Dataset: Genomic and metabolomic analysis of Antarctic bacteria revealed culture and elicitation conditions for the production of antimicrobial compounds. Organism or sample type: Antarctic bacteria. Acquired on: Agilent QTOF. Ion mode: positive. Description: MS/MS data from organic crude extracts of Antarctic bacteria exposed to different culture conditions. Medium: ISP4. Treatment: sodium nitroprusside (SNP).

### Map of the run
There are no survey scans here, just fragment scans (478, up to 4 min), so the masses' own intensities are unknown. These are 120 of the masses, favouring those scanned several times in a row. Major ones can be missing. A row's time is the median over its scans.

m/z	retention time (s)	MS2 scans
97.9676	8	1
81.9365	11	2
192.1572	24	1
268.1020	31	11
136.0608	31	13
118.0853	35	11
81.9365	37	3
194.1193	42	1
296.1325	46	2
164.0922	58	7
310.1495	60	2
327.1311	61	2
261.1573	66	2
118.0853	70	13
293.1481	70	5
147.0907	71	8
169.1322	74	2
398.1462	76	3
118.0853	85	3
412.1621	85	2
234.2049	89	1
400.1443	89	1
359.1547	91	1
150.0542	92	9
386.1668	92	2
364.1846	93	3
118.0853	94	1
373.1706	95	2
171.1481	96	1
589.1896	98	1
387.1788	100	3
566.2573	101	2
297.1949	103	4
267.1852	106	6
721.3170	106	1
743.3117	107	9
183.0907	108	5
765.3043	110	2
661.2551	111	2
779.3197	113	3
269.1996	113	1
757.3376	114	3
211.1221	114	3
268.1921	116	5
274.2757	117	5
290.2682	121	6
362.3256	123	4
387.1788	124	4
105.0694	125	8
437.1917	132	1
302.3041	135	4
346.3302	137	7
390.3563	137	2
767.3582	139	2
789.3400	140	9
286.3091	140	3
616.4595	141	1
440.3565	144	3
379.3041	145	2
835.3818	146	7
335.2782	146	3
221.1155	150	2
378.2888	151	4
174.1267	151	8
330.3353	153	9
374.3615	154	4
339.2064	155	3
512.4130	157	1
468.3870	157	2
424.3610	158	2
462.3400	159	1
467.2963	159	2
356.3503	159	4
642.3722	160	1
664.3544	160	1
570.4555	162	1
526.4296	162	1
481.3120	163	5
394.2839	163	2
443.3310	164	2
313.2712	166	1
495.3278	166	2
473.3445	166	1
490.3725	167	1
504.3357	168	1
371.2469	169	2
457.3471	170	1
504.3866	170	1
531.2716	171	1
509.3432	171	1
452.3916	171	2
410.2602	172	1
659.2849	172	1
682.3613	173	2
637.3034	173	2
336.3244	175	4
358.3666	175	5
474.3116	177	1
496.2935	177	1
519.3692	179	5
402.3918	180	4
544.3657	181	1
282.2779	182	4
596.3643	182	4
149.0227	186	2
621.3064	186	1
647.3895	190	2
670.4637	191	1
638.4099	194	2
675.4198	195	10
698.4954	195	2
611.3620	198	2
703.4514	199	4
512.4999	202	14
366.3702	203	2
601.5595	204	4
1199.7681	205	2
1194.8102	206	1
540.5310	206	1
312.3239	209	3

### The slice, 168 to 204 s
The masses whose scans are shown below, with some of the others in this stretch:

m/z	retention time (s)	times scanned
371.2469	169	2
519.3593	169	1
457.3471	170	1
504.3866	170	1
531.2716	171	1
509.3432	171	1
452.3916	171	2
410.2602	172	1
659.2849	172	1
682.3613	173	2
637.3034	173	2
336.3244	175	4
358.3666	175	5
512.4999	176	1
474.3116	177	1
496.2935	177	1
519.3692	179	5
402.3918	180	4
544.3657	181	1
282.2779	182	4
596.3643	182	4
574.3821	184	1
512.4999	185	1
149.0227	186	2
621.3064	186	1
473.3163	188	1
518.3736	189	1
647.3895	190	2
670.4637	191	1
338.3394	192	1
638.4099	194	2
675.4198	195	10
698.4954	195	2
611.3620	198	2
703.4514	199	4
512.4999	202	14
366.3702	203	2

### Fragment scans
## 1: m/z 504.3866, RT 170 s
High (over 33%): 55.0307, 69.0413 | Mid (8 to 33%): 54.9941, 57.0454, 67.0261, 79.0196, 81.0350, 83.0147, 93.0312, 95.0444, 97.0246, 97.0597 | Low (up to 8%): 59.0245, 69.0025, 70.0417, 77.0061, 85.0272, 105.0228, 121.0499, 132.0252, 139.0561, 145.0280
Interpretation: Ion formula probably C25H55NNaO7+. Another ion of the same compound would help confirm this. Much of the strong signal is not assigned to this ion.

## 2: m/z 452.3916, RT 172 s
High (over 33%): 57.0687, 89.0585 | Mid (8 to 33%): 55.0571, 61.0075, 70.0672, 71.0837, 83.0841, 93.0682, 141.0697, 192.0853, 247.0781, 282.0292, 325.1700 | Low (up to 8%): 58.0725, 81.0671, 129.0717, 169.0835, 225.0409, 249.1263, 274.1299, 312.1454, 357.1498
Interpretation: Ion formula probably C24H54NO6+. Estimated probability 0.51.
Chance of each structure for C24H50O6 [M+NH4]+:
- CCCCCCCCCCCCCCOCCOCCOCCOCCOCCO: 0.44
- other: 0.56
Assigned peaks:
- 57.0687 = C4H9+
- 71.0837 = C5H11+
- 83.0841 = C6H11+
- 93.0682 = C7H9+

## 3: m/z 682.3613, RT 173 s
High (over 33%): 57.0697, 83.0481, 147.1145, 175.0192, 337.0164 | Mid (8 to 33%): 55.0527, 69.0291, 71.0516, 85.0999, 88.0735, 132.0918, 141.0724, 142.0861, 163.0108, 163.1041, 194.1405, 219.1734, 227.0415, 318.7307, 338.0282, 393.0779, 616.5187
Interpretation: By mass alone: 85.0999 C6H13+, 57.0697 C4H9+, 55.0527 C4H7+. No confident formula. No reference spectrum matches.

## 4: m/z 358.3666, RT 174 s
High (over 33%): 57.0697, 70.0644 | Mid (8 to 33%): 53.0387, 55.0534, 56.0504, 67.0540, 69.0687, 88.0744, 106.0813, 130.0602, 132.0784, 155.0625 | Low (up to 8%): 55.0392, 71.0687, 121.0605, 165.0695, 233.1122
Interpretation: Ion formula C22H48NO2+; adduct and structure open. This scan alone may not settle the call. Estimated probability 0.94.
Chance of each structure for C22H47NO2 [M+H]+:
- Stearyldiethanolamine, CCCCCCCCCCCCCCCCCCN(CCO)CCO: 0.10
- other: 0.90
Assigned peaks:
- 53.0387 = C4H5+
- 55.0534 = C4H7+
- 56.0504 = C3H6N+
- 57.0697 = C4H9+
- 67.0540 = C5H7+
- 69.0687 = C5H9+
- 70.0644 = C4H8N+
- 88.0744 = C4H10NO+

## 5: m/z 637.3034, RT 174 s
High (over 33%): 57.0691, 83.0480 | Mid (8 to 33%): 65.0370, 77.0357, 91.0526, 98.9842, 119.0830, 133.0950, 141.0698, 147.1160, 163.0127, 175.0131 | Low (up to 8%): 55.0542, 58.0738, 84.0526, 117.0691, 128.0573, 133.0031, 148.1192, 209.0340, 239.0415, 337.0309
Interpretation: By mass alone: 141.0698 C11H9+, 57.0691 C4H9+, 55.0542 C4H7+. No confident formula. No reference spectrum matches.

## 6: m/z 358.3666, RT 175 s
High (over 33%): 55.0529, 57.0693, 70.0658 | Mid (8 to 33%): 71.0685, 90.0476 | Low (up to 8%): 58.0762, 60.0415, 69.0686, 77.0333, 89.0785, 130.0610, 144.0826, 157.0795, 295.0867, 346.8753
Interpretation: [M+H]+ of C22H47NO2; a weak lead is Stearyldiethanolamine, CCCCCCCCCCCCCCCCCCN(CCO)CCO or something close to it. Estimated probability 0.52.
Assigned peaks:
- 55.0529 = C4H7+
- 57.0693 = C4H9+
- 70.0658 = C4H8N+

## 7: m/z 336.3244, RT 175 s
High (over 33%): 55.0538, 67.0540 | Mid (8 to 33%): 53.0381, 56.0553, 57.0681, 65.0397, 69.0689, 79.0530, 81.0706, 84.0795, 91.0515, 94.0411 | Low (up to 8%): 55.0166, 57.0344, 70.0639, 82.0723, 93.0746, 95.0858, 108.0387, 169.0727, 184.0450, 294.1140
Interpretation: A weak lead: FA 22:2 amide, C22H41NO, [M+H]+. Estimated probability 0.60.
Assigned peaks:
- 53.0381 = C4H5+
- 55.0166 = C3H3O+
- 55.0538 = C4H7+
- 57.0344 = C3H5O+
- 57.0681 = C4H9+
- 65.0397 = C5H5+
- 67.0540 = C5H7+
- 69.0689 = C5H9+
- 70.0639 = C4H8N+
- 79.0530 = C6H7+
- 81.0706 = C6H9+
- 84.0795 = C5H10N+
- 95.0858 = C7H11+

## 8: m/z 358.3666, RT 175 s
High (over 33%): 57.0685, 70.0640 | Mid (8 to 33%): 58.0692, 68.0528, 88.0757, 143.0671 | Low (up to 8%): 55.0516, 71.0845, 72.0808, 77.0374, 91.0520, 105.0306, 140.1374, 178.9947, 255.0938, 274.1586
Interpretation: [M+H]+ of C22H47NO2; a weak lead is Stearyldiethanolamine, CCCCCCCCCCCCCCCCCCN(CCO)CCO or something close to it. Estimated probability 0.54.
Assigned peaks:
- 57.0685 = C4H9+
- 70.0640 = C4H8N+
- 71.0845 = C5H11+
- 72.0808 = C4H10N+
- 88.0757 = C4H10NO+

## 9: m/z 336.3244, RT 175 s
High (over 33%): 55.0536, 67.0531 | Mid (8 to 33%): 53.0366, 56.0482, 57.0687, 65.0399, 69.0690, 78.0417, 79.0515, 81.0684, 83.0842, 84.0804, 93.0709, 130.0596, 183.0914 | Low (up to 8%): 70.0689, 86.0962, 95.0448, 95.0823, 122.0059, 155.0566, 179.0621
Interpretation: A weak lead: FA 22:2 amide, C22H41NO, [M+H]+. Estimated probability 0.59.
Assigned peaks:
- 55.0536 = C4H7+
- 56.0482 = C3H6N+
- 57.0687 = C4H9+
- 65.0399 = C5H5+
- 67.0531 = C5H7+
- 69.0690 = C5H9+
- 81.0684 = C6H9+
- 83.0842 = C6H11+
- 84.0804 = C5H10N+
- 86.0962 = C5H12N+
- 93.0709 = C7H9+

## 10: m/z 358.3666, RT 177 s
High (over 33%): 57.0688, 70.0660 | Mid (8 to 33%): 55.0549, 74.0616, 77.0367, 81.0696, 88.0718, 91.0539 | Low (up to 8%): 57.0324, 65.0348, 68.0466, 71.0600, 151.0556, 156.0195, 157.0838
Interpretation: [M+H]+ of C22H47NO2; a weak lead is Stearyldiethanolamine, CCCCCCCCCCCCCCCCCCN(CCO)CCO or something close to it. Estimated probability 0.53. Class: Organonitrogen compounds.
Assigned peaks:
- 55.0549 = C4H7+
- 57.0688 = C4H9+
- 70.0660 = C4H8N+
- 81.0696 = C6H9+

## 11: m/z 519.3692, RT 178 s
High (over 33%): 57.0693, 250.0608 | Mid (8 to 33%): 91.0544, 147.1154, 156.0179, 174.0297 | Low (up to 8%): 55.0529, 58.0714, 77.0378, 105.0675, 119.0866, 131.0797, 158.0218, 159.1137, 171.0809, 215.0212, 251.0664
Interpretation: By mass alone: 91.0544 C7H7+, 57.0693 C4H9+. No confident formula. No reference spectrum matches.

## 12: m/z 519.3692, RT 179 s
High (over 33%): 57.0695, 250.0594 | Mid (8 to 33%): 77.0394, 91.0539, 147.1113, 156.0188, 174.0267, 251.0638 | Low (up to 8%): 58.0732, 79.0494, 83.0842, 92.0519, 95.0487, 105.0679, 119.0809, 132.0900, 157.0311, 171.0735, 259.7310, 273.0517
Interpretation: By mass alone: 147.1113 C6H15N2O2+, 57.0695 C4H9+. No confident formula. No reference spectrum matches.

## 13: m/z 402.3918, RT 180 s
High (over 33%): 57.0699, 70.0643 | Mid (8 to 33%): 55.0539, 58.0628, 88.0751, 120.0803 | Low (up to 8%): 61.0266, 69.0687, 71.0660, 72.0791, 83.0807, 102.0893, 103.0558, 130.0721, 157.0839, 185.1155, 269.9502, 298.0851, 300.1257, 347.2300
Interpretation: Ion formula probably C24H52NO3+. Estimated probability 0.50.
Chance of each structure for C24H51NO3 [M+H]+:
- 2-[2-(2-hydroxyethoxy)ethyl-octadecylamino]ethanol, CCCCCCCCCCCCCCCCCCN(CCO)CCOCCO: 0.34
- 2-[2-hydroxyethyl(2-octadecoxyethyl)amino]ethanol, CCCCCCCCCCCCCCCCCCOCCN(CCO)CCO: 0.04
- other: 0.62
Assigned peaks:
- 55.0539 = C4H7+
- 57.0699 = C4H9+
- 61.0266 = C2H5O2+
- 69.0687 = C5H9+
- 70.0643 = C4H8N+
- 88.0751 = C4H10NO+

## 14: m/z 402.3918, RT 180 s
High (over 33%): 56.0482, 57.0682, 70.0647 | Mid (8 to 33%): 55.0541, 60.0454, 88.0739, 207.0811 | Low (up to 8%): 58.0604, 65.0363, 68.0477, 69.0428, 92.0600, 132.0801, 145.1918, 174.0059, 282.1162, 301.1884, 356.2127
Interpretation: Ranked ion formulas (unconfirmed): C24H52NO3+, score 0.77. If C24H52NO3+: fragment formulas: 88.0739 C4H10NO+, 70.0647 C4H8N+, 68.0477 C4H6N+, 60.0454 C2H6NO+, 57.0682 C4H9+, 56.0482 C3H6N+, 55.0541 C4H7+. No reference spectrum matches.

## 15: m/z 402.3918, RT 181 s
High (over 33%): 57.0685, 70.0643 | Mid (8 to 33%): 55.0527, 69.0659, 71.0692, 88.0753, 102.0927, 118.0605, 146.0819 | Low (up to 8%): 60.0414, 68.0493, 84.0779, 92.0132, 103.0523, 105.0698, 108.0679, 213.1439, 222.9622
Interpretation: Ion formula probably C24H52NO3+. Estimated probability 0.50.
Chance of each structure for C24H51NO3 [M+H]+:
- 2-[2-(2-hydroxyethoxy)ethyl-octadecylamino]ethanol, CCCCCCCCCCCCCCCCCCN(CCO)CCOCCO: 0.34
- 2-[2-hydroxyethyl(2-octadecoxyethyl)amino]ethanol, CCCCCCCCCCCCCCCCCCOCCN(CCO)CCO: 0.04
- other: 0.62
Assigned peaks:
- 55.0527 = C4H7+
- 57.0685 = C4H9+
- 70.0643 = C4H8N+
- 88.0753 = C4H10NO+

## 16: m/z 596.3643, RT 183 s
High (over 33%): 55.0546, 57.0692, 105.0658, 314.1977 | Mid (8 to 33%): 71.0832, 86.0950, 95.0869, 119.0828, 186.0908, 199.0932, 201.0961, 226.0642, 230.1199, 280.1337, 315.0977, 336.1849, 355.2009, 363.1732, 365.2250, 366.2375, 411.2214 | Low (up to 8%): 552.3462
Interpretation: By mass alone: 86.0950 C5H12N+, 57.0692 C4H9+, 55.0546 C4H7+. No confident formula. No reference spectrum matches.

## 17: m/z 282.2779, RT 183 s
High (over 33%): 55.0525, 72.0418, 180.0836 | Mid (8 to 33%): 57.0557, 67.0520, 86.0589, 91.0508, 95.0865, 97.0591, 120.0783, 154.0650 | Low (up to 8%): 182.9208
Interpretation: Ion formula probably C18H36NO+. Much of the strong signal is not assigned to this ion.

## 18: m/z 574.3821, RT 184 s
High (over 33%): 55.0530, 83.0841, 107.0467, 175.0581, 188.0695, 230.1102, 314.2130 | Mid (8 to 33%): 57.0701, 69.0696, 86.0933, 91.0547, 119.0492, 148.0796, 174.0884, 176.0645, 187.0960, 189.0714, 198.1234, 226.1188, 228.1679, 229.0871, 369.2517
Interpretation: By mass alone: 91.0547 C7H7+, 83.0841 C6H11+, 69.0696 C5H9+, 57.0701 C4H9+, 55.0530 C4H7+. No confident formula. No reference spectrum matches.

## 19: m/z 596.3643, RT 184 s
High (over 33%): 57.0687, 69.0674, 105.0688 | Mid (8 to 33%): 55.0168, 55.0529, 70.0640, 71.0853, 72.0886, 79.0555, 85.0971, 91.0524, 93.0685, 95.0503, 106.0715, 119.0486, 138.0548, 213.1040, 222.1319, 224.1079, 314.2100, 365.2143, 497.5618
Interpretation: By mass alone: 95.0503 C6H7O+, 79.0555 C6H7+, 71.0853 C5H11+, 70.0640 C4H8N+, 57.0687 C4H9+, 55.0529 C4H7+, 55.0168 C3H3O+. No confident formula. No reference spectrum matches.

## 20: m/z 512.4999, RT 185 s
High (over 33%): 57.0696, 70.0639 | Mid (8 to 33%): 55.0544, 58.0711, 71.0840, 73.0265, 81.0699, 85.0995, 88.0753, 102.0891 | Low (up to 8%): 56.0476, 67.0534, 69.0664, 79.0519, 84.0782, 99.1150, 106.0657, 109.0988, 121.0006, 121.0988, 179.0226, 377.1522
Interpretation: Ranked ion formulas (unconfirmed): C32H66NO3+, score 0.68. If C32H66NO3+: fragments: 106.0657 C7H8N+, 99.1150 C7H15+, 88.0753 C4H10NO+, 85.0995 C6H13+, 81.0699 C6H9+, 73.0265 C3H5O2+, 71.0840 C5H11+, 70.0639 C4H8N+, 67.0534 C5H7+, 57.0696 C4H9+, 55.0544 C4H7+. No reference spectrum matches.

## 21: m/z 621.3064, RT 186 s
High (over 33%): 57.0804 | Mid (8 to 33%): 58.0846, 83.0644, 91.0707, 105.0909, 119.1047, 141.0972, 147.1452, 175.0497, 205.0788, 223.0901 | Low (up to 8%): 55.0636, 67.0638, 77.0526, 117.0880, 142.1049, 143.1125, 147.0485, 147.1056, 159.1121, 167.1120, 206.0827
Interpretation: By mass alone: 119.1047 C6H15O2+, 105.0909 C5H13O2+. No confident formula. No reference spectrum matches.

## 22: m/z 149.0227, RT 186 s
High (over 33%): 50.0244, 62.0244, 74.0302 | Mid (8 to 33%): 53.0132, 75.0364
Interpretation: Ion formula probably C8H5O3+. This scan alone may not settle the call. Much of the strong signal is not assigned to this ion.

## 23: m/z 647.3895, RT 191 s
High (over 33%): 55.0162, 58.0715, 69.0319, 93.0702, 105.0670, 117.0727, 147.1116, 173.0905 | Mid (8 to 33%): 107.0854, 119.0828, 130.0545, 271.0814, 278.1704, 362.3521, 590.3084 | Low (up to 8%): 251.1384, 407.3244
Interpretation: By mass alone: 107.0854 C8H11+, 93.0702 C7H9+, 55.0162 C3H3O+. No confident formula. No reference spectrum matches.

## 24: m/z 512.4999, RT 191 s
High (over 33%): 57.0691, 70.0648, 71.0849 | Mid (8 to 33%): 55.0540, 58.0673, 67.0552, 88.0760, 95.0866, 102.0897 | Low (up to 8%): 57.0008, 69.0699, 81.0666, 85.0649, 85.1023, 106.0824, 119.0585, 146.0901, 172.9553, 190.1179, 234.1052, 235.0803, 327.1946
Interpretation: Ranked ion formulas (unconfirmed): C32H66NO3+, score 0.79. If C32H66NO3+: peaks explained: 102.0897 C5H12NO+, 95.0866 C7H11+, 88.0760 C4H10NO+, 85.1023 C6H13+, 71.0849 C5H11+, 70.0648 C4H8N+, 69.0699 C5H9+, 67.0552 C5H7+, 57.0691 C4H9+, 55.0540 C4H7+. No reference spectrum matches.

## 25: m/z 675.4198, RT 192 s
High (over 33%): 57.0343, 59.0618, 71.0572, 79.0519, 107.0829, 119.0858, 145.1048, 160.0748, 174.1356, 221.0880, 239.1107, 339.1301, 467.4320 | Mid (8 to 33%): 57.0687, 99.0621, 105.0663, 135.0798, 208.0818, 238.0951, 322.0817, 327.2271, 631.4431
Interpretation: By mass alone: 119.0858 C9H11+, 59.0618 C2H7N2+, 57.0687 C4H9+, 57.0343 C3H5O+. No confident formula. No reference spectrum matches.

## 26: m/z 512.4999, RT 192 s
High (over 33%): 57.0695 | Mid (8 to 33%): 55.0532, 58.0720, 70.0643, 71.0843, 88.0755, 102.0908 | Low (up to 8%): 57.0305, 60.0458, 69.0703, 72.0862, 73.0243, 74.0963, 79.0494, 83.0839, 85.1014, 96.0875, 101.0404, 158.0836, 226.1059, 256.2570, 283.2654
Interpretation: Ranked ion formulas (unconfirmed): C32H66NO3+, score 0.71. If C32H66NO3+: assigned ions: 102.0908 C5H12NO+, 88.0755 C4H10NO+, 85.1014 C6H13+, 83.0839 C6H11+, 71.0843 C5H11+, 70.0643 C4H8N+, 60.0458 C2H6NO+, 57.0695 C4H9+, 55.0532 C4H7+. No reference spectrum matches.

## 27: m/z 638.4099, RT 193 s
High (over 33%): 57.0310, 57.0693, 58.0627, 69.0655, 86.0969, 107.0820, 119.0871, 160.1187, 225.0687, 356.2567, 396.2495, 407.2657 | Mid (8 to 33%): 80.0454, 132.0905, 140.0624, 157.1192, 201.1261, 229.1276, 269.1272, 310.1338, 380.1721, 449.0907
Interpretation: By mass alone: 86.0969 C5H12N+, 57.0693 C4H9+. No confident formula. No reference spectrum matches.

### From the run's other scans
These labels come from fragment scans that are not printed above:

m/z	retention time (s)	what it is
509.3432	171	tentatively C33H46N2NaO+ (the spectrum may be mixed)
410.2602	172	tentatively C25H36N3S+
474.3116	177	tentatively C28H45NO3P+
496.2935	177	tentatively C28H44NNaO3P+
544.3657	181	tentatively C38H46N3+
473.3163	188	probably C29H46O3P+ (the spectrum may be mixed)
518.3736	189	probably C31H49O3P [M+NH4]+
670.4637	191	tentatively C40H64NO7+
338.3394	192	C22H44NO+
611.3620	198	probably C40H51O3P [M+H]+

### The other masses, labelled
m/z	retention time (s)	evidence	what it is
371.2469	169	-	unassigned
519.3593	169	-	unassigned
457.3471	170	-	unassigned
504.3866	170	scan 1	tentatively C25H55NNaO7+ (the spectrum may be mixed)
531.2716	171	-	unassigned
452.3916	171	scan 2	tentatively C24H54NO6+
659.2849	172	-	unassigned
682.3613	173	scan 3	unassigned
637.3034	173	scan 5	unassigned
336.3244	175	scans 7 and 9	tentatively FA 22:2 amide, C22H41NO [M+H]+, usually a lab contaminant
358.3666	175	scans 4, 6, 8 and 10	tentatively Stearyldiethanolamine or an isomer, C22H47NO2 [M+H]+, usually a lab contaminant
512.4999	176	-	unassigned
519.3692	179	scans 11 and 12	unassigned
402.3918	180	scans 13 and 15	tentatively C24H52NO3+
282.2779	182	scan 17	tentatively C18H36NO+ (the spectrum may be mixed)
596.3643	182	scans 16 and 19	unassigned
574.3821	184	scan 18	unassigned
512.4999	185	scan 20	unassigned
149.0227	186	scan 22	tentatively C8H5O3+ (the spectrum may be mixed)
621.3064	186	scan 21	unassigned
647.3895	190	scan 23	unassigned
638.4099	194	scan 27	unassigned
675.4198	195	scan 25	unassigned
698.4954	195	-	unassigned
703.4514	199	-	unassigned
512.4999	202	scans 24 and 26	unassigned
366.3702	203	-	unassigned